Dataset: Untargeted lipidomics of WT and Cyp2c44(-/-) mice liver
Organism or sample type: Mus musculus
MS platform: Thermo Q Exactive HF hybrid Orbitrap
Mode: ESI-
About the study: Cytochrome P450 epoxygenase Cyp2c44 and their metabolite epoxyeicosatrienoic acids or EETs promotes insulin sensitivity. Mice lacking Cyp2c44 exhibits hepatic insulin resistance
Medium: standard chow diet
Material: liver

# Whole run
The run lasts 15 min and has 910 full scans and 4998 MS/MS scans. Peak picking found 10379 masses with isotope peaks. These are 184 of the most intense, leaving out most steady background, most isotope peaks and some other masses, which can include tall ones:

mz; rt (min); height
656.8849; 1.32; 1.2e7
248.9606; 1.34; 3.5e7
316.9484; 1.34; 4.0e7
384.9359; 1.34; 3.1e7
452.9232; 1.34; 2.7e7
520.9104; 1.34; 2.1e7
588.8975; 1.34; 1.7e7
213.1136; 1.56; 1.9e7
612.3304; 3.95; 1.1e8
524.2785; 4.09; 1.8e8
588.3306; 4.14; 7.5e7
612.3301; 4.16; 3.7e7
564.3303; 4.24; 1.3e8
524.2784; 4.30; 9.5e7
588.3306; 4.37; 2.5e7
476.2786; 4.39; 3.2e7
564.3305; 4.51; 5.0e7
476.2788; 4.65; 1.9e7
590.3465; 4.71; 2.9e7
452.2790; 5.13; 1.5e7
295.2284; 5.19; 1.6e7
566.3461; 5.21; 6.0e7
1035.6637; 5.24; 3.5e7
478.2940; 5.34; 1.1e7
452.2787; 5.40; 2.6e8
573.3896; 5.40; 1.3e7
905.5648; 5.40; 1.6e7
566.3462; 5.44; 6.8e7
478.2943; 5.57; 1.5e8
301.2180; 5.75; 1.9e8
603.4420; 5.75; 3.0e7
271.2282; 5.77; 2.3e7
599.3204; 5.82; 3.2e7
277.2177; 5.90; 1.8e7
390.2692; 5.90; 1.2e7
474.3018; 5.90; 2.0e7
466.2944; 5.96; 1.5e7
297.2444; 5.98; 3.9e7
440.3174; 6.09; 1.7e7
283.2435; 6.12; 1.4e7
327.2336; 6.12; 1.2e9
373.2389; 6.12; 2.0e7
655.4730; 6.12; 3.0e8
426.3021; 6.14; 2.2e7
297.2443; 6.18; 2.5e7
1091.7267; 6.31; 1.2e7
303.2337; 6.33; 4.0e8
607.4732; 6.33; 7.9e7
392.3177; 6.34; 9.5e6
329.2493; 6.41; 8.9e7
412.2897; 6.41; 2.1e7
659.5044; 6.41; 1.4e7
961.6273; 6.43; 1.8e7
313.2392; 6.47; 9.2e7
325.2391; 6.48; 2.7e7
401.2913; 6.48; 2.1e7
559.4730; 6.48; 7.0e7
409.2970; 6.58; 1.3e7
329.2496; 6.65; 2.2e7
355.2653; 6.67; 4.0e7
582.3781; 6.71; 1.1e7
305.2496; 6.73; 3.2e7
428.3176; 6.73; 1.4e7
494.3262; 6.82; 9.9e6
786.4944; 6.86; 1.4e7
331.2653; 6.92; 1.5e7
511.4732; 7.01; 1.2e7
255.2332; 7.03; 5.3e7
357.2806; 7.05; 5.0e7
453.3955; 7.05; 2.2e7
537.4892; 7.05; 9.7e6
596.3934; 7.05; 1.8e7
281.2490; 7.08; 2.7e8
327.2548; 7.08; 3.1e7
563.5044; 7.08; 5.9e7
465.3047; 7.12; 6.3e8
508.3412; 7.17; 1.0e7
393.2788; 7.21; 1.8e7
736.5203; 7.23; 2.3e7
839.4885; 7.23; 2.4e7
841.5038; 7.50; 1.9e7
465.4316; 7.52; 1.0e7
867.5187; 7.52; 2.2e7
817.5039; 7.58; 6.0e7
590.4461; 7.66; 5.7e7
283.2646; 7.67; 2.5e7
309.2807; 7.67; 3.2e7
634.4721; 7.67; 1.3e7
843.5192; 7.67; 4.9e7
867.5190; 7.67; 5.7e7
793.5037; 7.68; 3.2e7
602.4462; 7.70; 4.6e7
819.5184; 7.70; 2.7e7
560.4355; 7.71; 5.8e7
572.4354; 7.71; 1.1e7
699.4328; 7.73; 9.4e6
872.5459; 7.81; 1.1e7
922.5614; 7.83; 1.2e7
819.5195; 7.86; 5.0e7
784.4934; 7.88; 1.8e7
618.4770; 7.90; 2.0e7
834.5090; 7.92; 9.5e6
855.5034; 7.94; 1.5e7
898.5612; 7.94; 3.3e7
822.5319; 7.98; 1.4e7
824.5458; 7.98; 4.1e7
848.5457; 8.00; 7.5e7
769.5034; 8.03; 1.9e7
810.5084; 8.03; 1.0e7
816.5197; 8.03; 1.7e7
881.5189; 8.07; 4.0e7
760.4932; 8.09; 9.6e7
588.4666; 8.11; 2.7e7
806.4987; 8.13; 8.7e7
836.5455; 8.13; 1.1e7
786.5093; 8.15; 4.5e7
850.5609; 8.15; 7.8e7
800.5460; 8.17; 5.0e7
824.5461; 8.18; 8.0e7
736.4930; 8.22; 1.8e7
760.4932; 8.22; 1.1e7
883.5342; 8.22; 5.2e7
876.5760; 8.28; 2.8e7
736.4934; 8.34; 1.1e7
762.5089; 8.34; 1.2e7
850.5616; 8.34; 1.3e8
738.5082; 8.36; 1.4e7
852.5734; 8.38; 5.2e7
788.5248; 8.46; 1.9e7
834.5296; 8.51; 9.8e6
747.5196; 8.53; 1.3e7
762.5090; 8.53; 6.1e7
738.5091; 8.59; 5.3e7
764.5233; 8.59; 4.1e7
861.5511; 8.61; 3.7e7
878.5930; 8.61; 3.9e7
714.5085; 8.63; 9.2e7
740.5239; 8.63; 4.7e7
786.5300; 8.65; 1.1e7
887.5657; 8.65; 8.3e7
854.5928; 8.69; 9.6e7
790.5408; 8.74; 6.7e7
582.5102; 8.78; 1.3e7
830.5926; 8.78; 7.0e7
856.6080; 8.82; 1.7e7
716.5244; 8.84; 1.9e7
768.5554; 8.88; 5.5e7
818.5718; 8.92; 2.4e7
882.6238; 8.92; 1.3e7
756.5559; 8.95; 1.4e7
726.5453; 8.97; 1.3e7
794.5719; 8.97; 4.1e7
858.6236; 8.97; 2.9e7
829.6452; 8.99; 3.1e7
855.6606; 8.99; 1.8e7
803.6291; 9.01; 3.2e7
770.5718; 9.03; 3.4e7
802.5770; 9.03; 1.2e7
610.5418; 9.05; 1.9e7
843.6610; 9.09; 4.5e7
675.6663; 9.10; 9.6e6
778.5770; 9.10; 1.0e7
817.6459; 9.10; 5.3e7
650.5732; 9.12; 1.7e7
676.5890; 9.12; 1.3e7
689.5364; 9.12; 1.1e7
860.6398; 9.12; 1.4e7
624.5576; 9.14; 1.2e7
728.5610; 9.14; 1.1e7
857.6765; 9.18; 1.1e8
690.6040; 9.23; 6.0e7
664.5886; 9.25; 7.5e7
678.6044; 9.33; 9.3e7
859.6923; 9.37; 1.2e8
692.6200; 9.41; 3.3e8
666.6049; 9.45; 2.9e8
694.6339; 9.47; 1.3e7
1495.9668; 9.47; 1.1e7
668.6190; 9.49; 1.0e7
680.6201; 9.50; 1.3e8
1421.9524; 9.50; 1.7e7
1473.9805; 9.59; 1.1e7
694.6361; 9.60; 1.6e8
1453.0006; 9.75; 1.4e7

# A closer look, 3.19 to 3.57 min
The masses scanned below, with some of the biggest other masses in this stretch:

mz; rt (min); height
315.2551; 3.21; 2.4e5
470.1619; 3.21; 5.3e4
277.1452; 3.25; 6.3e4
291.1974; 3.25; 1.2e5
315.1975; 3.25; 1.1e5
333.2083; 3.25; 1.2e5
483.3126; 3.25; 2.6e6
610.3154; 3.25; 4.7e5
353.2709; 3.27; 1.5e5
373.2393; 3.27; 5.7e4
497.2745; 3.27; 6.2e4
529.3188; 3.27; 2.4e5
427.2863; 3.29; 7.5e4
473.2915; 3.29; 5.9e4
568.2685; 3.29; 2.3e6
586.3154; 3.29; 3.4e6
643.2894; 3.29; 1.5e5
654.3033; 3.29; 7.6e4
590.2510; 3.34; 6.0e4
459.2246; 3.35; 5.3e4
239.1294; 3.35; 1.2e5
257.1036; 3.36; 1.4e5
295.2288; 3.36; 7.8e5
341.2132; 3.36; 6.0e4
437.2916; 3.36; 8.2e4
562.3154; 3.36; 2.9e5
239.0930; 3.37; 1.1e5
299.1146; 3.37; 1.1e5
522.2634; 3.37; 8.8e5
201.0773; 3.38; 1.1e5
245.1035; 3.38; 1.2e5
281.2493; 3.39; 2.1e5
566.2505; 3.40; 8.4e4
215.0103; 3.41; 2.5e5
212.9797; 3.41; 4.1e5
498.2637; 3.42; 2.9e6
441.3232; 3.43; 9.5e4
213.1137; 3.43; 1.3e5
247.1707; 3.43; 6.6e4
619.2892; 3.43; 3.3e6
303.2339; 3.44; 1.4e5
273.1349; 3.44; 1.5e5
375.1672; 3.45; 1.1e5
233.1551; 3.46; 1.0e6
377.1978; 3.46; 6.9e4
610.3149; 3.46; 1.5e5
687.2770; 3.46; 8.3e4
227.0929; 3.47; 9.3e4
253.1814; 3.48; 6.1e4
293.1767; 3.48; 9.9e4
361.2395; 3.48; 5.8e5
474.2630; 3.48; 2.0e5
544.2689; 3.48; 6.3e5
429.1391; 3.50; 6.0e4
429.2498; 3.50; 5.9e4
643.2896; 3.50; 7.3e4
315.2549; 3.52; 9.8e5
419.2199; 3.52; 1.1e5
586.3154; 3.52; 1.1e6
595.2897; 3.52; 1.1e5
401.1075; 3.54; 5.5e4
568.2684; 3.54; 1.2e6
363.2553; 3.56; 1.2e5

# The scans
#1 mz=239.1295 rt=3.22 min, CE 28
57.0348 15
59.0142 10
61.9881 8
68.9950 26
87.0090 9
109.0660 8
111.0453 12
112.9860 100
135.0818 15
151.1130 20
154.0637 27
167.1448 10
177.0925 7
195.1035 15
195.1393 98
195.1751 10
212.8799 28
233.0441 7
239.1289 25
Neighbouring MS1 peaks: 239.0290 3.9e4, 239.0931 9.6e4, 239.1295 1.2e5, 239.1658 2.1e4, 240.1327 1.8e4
Ion formula probably C13H19O4-. The spectrum may be mixed.
Assigned peaks: m/z 57.0348 C3H5O-; m/z 59.0142 C2H3O2-; m/z 87.0090 C3H3O3-; m/z 109.0660 C7H9O-; m/z 111.0453 C6H7O2-; m/z 135.0818 C9H11O-; m/z 151.1130 C10H15O-; m/z 154.0637 C8H10O3-•; m/z 167.1448 C11H19O-; m/z 177.0925 C11H13O2-; m/z 195.1035 C11H15O3-; m/z 195.1393 C12H19O2-; m/z 239.1289 C13H19O4- (precursor)

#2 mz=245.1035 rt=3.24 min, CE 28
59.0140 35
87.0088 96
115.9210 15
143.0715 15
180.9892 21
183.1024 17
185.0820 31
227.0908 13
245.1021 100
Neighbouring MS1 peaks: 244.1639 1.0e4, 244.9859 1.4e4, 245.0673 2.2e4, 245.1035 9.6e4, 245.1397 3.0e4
Composition C11H17O6-; not identified further.
Assigned peaks: m/z 59.0140 C2H3O2-; m/z 87.0088 C3H3O3-; m/z 143.0715 C7H11O3-; m/z 183.1024 C10H15O3-; m/z 185.0820 C9H13O4-; m/z 245.1021 C11H17O6- (precursor)

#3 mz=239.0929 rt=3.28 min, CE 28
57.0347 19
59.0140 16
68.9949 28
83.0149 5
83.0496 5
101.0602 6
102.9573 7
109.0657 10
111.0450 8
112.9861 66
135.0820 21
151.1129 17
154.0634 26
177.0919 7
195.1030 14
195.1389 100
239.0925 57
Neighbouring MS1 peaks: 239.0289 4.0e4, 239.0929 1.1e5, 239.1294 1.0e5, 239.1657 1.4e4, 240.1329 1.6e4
Ion C12H15O5-, likely [M-H]- of C12H16O5; structure open. The spectrum may be mixed.

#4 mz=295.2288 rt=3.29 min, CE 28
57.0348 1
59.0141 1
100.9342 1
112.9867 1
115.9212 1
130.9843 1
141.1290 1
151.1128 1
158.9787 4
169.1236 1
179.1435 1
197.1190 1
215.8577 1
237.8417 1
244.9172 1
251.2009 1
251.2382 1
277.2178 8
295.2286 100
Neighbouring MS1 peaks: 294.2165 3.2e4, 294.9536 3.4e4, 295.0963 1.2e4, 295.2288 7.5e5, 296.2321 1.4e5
Composition C18H31O3-; not identified further. Class: Fatty Acyls.
Assigned peaks: m/z 57.0348 C3H5O-; m/z 59.0141 C2H3O2-; m/z 141.1290 C9H17O-; m/z 151.1128 C10H15O-; m/z 169.1236 C10H17O2-; m/z 179.1435 C12H19O-; m/z 197.1190 C11H17O3-; m/z 251.2382 C17H31O-; m/z 277.2178 C18H29O2-; m/z 295.2286 C18H31O3- (precursor)

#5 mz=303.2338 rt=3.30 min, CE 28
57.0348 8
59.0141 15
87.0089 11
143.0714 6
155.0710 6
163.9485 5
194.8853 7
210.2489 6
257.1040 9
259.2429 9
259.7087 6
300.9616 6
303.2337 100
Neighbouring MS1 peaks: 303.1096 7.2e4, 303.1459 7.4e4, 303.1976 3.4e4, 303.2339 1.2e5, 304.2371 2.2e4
Composition C20H31O2-; not identified further. This scan alone may not settle the call. The spectrum may be mixed.

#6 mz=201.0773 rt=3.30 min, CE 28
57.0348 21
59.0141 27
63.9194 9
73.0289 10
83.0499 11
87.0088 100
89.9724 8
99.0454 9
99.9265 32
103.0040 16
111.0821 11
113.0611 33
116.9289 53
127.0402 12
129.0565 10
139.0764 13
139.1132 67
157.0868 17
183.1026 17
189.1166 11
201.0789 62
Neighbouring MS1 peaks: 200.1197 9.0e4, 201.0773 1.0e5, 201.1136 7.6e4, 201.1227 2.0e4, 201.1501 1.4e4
Ion formula probably C9H13O5-. The call may need more than this one scan. The spectrum may be mixed.
Assigned peaks: m/z 57.0348 C3H5O-; m/z 59.0141 C2H3O2-; m/z 73.0289 C3H5O2-; m/z 83.0499 C5H7O-; m/z 87.0088 C3H3O3-; m/z 99.0454 C5H7O2-; m/z 103.0040 C3H3O4-; m/z 111.0821 C7H11O-; m/z 113.0611 C6H9O2-; m/z 127.0402 C6H7O3-; m/z 129.0565 C6H9O3-; m/z 139.0764 C8H11O2-; m/z 157.0868 C8H13O3-; m/z 201.0789 C9H13O5- (precursor)

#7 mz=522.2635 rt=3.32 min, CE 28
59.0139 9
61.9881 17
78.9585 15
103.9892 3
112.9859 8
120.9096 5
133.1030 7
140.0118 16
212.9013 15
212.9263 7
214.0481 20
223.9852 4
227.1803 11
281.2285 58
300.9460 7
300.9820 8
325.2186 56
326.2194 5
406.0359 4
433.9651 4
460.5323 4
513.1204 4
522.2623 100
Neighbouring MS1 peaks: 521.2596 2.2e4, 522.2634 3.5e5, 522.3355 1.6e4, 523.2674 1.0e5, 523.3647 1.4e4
Composition C27H41NO7P-; not identified further. Class: Glycerophospholipids.
Assigned peaks: m/z 59.0139 C2H3O2-; m/z 78.9585 O3P-; m/z 133.1030 C10H13-; m/z 140.0118 C2H7NO4P-; m/z 214.0481 C5H13NO6P-; m/z 227.1803 C17H23-; m/z 281.2285 C21H29-; m/z 325.2186 C22H29O2-; m/z 522.2623 C27H41NO7P- (precursor)

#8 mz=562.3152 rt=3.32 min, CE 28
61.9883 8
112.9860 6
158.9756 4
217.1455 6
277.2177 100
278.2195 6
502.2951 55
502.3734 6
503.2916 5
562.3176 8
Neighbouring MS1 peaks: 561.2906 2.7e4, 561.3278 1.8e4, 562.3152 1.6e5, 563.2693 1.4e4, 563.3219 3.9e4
Fragments are those of a lysophosphatidylcholine. Mass fits LPC 18:3, C26H48NO7P, as [M+HCOO]-. Double-bond position and branching are not determined.
Assigned peaks: m/z 217.1455 C11H21O4-; m/z 277.2177 C18H29O2-; m/z 502.2951 C25H45NO7P-; m/z 562.3176 C27H49NO9P- (precursor)

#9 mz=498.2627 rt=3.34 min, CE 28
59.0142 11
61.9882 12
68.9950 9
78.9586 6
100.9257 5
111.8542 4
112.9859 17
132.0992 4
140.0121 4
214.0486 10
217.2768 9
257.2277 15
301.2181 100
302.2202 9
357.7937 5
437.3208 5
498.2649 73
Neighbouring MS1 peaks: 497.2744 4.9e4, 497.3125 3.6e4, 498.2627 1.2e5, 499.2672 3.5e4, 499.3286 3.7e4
lysophosphatidylethanolamine; LPE 20:5; C25H42NO7P; [M-H]-.
Assigned peaks: m/z 59.0142 C2H3O2-; m/z 78.9586 O3P-; m/z 140.0121 C2H7NO4P-; m/z 214.0486 C5H13NO6P-; m/z 257.2277 C19H29-; m/z 301.2181 C20H29O2-; m/z 498.2649 C25H41NO7P- (precursor)

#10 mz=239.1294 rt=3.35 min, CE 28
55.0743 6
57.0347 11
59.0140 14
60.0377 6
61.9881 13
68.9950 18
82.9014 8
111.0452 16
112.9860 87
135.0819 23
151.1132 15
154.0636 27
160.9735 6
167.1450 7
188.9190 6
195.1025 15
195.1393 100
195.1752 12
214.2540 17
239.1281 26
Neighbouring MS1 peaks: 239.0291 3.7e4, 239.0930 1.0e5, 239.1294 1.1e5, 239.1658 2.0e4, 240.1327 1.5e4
Ion formula probably C13H19O4-. The spectrum may be mixed.
Assigned peaks: m/z 57.0347 C3H5O-; m/z 59.0140 C2H3O2-; m/z 111.0452 C6H7O2-; m/z 135.0819 C9H11O-; m/z 151.1132 C10H15O-; m/z 154.0636 C8H10O3-•; m/z 167.1450 C11H19O-; m/z 195.1025 C11H15O3-; m/z 195.1393 C12H19O2-; m/z 239.1281 C13H19O4- (precursor)

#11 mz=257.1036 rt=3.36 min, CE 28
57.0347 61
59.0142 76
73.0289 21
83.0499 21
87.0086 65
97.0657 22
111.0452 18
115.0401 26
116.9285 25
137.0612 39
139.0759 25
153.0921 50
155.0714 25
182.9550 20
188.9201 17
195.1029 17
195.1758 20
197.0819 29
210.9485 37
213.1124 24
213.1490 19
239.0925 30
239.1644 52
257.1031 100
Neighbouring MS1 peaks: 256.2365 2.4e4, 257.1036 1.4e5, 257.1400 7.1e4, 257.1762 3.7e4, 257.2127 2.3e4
Composition C12H17O6-; not identified further.
Assigned peaks: m/z 57.0347 C3H5O-; m/z 59.0142 C2H3O2-; m/z 73.0289 C3H5O2-; m/z 83.0499 C5H7O-; m/z 87.0086 C3H3O3-; m/z 97.0657 C6H9O-; m/z 111.0452 C6H7O2-; m/z 115.0401 C5H7O3-; m/z 137.0612 C8H9O2-; m/z 139.0759 C8H11O2-; m/z 153.0921 C9H13O2-; m/z 155.0714 C8H11O3-; m/z 195.1029 C11H15O3-; m/z 197.0819 C10H13O4-; m/z 239.0925 C12H15O5-; m/z 257.1031 C12H17O6- (precursor)

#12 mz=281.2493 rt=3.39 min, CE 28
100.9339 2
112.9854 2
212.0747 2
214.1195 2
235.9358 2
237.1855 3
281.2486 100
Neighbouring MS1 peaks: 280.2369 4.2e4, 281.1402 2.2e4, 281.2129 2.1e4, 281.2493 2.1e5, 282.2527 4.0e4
A weak lead: FA 18:1, C18H34O2, [M-H]-.

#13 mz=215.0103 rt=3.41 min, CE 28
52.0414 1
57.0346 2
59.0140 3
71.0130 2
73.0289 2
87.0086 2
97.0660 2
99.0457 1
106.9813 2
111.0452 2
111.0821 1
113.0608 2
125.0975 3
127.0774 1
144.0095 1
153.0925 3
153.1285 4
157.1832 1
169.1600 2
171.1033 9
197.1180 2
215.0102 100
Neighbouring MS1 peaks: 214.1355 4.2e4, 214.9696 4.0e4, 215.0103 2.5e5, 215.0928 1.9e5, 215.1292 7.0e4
Low-mass fragments fit 111.0452 C6H7O2-, 99.0457 C5H7O2-, 87.0086 C3H3O3-, 59.0140 C2H3O2-, 57.0346 C3H5O-. No confident formula. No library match. The spectrum may be mixed.

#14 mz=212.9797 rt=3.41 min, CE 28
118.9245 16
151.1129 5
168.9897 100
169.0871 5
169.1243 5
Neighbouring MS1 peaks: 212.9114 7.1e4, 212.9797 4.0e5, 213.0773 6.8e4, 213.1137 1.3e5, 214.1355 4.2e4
Likely PFBA, O=C(O)C(F)(F)C(F)(F)C(F)(F)F or a close isomer (C4HF7O2, [M-H]-). Class: Alkyl halides.
Assigned peaks: m/z 168.9897 C3F7-
Candidates for C4HF7O2 [M-H]-, with the chance of each: 0.48 PFBA, O=C(O)C(F)(F)C(F)(F)C(F)(F)F; 0.52 something else

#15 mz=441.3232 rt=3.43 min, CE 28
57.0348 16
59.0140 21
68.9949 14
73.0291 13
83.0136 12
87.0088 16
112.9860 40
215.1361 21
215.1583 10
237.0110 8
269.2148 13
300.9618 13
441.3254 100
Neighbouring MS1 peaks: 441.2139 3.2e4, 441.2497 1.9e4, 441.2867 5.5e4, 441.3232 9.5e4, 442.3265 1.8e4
Low-mass fragments fit 87.0088 C3H3O3-, 83.0136 C4H3O2-, 73.0291 C3H5O2-, 59.0140 C2H3O2-, 57.0348 C3H5O-. No confident formula. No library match. The spectrum may be mixed.

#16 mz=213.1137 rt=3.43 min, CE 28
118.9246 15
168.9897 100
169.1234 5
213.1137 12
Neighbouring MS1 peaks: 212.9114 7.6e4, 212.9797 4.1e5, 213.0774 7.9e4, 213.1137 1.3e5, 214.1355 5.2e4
Ion formula probably C11H17O4-. The call may need more than this one scan. Some main peaks are unassigned, so the spectrum may be mixed. The spectrum may be mixed.

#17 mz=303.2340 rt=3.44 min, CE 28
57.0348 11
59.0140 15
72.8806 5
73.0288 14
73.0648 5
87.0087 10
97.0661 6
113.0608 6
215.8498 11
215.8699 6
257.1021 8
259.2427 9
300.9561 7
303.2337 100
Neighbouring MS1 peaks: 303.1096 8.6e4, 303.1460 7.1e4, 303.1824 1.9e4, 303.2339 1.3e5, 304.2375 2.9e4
Ion formula probably C20H31O2-. The spectrum may be mixed.
Assigned peaks: m/z 57.0348 C3H5O-; m/z 59.0140 C2H3O2-; m/z 73.0288 C3H5O2-; m/z 97.0661 C6H9O-; m/z 113.0608 C6H9O2-; m/z 259.2427 C19H31-; m/z 303.2337 C20H31O2- (precursor)

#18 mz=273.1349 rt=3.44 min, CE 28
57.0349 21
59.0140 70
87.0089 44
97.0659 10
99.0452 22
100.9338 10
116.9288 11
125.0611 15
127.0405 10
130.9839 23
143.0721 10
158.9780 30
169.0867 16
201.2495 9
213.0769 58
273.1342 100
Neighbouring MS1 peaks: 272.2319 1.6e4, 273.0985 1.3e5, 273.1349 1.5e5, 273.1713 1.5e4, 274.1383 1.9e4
Ion formula probably C13H21O6-. The spectrum may be mixed.
Assigned peaks: m/z 57.0349 C3H5O-; m/z 59.0140 C2H3O2-; m/z 87.0089 C3H3O3-; m/z 97.0659 C6H9O-; m/z 99.0452 C5H7O2-; m/z 125.0611 C7H9O2-; m/z 127.0405 C6H7O3-; m/z 143.0721 C7H11O3-; m/z 169.0867 C9H13O3-; m/z 213.0769 C10H13O5-; m/z 273.1342 C13H21O6- (precursor)

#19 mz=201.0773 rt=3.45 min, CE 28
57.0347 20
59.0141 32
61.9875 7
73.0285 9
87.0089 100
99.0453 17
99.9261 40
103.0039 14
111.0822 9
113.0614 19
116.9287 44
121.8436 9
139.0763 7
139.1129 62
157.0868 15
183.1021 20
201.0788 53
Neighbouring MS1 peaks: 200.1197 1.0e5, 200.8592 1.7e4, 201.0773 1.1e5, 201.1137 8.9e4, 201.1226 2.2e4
Ion formula probably C9H13O5-. The call may need more than this one scan. The spectrum may be mixed.
Assigned peaks: m/z 57.0347 C3H5O-; m/z 59.0141 C2H3O2-; m/z 87.0089 C3H3O3-; m/z 99.0453 C5H7O2-; m/z 103.0039 C3H3O4-; m/z 111.0822 C7H11O-; m/z 113.0614 C6H9O2-; m/z 139.0763 C8H11O2-; m/z 157.0868 C8H13O3-; m/z 201.0788 C9H13O5- (precursor)

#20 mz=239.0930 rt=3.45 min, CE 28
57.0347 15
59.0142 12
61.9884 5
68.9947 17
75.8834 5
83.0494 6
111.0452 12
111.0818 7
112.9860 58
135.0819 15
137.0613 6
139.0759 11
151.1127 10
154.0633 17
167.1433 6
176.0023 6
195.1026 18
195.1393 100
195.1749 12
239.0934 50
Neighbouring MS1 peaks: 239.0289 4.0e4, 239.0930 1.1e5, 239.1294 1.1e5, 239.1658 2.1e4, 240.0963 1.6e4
Ion C12H15O5-, likely [M-H]- of C12H16O5; structure open. The spectrum may be mixed.

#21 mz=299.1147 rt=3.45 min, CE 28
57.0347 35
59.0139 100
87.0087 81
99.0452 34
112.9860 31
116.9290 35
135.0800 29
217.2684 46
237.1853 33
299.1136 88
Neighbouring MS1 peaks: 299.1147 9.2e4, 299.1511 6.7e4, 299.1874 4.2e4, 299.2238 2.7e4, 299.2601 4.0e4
Ion formula probably C14H19O7-. Another ion of the same compound would help confirm this. The spectrum may be mixed.
Assigned peaks: m/z 57.0347 C3H5O-; m/z 59.0139 C2H3O2-; m/z 87.0087 C3H3O3-; m/z 99.0452 C5H7O2-; m/z 299.1136 C14H19O7- (precursor)

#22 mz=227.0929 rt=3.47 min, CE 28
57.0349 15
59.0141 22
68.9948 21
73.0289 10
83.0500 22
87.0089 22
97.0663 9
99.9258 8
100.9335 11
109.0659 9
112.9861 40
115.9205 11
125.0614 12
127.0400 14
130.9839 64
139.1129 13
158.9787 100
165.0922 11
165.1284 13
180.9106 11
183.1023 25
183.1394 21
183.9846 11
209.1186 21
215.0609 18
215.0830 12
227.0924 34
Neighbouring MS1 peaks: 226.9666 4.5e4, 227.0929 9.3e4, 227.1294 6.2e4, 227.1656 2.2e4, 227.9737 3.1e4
Ion formula probably C11H15O5-. Some main peaks are unassigned, so the spectrum may be mixed. The spectrum may be mixed.

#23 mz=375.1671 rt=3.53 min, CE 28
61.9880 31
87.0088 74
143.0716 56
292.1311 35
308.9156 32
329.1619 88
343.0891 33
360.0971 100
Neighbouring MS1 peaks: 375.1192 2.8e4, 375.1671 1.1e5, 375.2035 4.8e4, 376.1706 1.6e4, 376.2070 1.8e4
Ion formula probably C17H27O9-. Another ion of the same compound would help confirm this. The spectrum may be mixed.
Assigned peaks: m/z 87.0088 C3H3O3-; m/z 143.0716 C7H11O3-; m/z 292.1311 C16H20O5-•; m/z 329.1619 C16H25O7-

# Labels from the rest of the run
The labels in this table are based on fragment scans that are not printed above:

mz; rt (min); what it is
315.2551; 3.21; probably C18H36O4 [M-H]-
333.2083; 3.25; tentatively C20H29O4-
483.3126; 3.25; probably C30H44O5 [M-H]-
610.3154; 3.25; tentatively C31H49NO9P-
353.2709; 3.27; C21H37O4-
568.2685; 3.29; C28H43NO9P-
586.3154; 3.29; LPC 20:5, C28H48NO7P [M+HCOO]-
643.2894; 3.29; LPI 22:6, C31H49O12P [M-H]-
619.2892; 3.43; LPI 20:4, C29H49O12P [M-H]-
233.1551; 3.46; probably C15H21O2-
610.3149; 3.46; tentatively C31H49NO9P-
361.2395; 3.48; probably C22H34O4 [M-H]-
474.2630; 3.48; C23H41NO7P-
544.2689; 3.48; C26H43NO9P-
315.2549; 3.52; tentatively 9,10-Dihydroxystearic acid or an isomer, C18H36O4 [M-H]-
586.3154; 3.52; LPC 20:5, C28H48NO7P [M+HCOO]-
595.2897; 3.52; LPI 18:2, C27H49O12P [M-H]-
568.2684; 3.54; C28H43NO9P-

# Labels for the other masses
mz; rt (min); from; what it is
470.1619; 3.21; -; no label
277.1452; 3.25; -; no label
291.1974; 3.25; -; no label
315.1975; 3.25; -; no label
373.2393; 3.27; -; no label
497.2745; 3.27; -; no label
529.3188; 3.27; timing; probably [M+HCOO]- of the molecule that gives 483.3126 (C30H44O5)
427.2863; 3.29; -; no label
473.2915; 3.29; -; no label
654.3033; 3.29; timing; probably [M+HCOO+HCOONa]- of the molecule that gives 586.3154 (LPC 20:5)
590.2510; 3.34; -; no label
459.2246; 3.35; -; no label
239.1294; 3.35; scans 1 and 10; tentatively C13H19O4- (the spectrum may be mixed)
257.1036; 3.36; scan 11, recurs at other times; C12H17O6- (perhaps background, or a peak's tail)
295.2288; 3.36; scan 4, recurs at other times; C18H31O3- (perhaps background, or a peak's tail)
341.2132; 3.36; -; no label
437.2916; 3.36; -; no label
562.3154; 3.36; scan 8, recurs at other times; LPC 18:3, C26H48NO7P [M+HCOO]- (perhaps background, or a peak's tail)
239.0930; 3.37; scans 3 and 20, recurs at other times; probably C12H16O5 [M-H]- (the spectrum may be mixed) (perhaps background, or a peak's tail)
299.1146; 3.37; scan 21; tentatively C14H19O7- (the spectrum may be mixed)
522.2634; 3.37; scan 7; C27H41NO7P-
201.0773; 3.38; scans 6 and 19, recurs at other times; tentatively C9H13O5- (the spectrum may be mixed) (perhaps background, or a peak's tail)
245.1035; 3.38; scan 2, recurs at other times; C11H17O6- (perhaps background, or a peak's tail)
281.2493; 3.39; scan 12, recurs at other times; tentatively FA 18:1, C18H34O2 [M-H]- (perhaps background, or a peak's tail)
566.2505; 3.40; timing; probably [M-H+HCOONa]- of the molecule that gives 498.2637 (LPE 20:5)
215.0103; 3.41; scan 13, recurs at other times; no label (perhaps background, or a peak's tail)
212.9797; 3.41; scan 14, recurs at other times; likely PFBA or an isomer, C4HF7O2 [M-H]-, usually a lab contaminant (perhaps background, or a peak's tail)
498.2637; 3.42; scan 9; LPE 20:5, C25H42NO7P [M-H]-
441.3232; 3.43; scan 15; no label
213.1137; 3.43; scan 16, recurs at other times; tentatively C11H17O4- (the spectrum may be mixed) (perhaps background, or a peak's tail)
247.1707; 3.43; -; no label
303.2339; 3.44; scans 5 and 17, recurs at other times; probably C20H31O2- (the spectrum may be mixed) (perhaps background, or a peak's tail)
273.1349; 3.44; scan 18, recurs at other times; tentatively C13H21O6- (the spectrum may be mixed) (perhaps background, or a peak's tail)
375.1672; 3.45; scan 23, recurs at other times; tentatively C17H27O9- (the spectrum may be mixed) (perhaps background, or a peak's tail)
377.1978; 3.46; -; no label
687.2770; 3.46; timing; probably [M-H+HCOONa]- of the molecule that gives 619.2892 (LPI 20:4)
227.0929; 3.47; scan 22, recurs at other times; tentatively C11H15O5- (the spectrum may be mixed) (perhaps background, or a peak's tail)
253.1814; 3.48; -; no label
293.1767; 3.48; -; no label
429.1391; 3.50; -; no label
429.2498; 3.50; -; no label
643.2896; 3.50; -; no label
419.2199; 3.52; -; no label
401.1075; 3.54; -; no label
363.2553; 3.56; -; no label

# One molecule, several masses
- At 3.25 min, 2 masses probably come from one molecule, C30H44O5: 483.3126 [M-H]- and 529.3188 [M+HCOO]-.
- At 3.29 min, 2 masses probably come from one molecule, LPC 20:5 (C28H48NO7P): 586.3154 [M+HCOO]- and 654.3033 [M+HCOO+HCOONa]-.
- At 3.42 min, 2 masses probably come from one molecule, LPE 20:5 (C25H42NO7P): 498.2637 [M-H]- and 566.2505 [M-H+HCOONa]-.
- At 3.43 min, 2 masses probably come from one molecule, LPI 20:4 (C29H49O12P): 619.2892 [M-H]- and 687.2770 [M-H+HCOONa]-.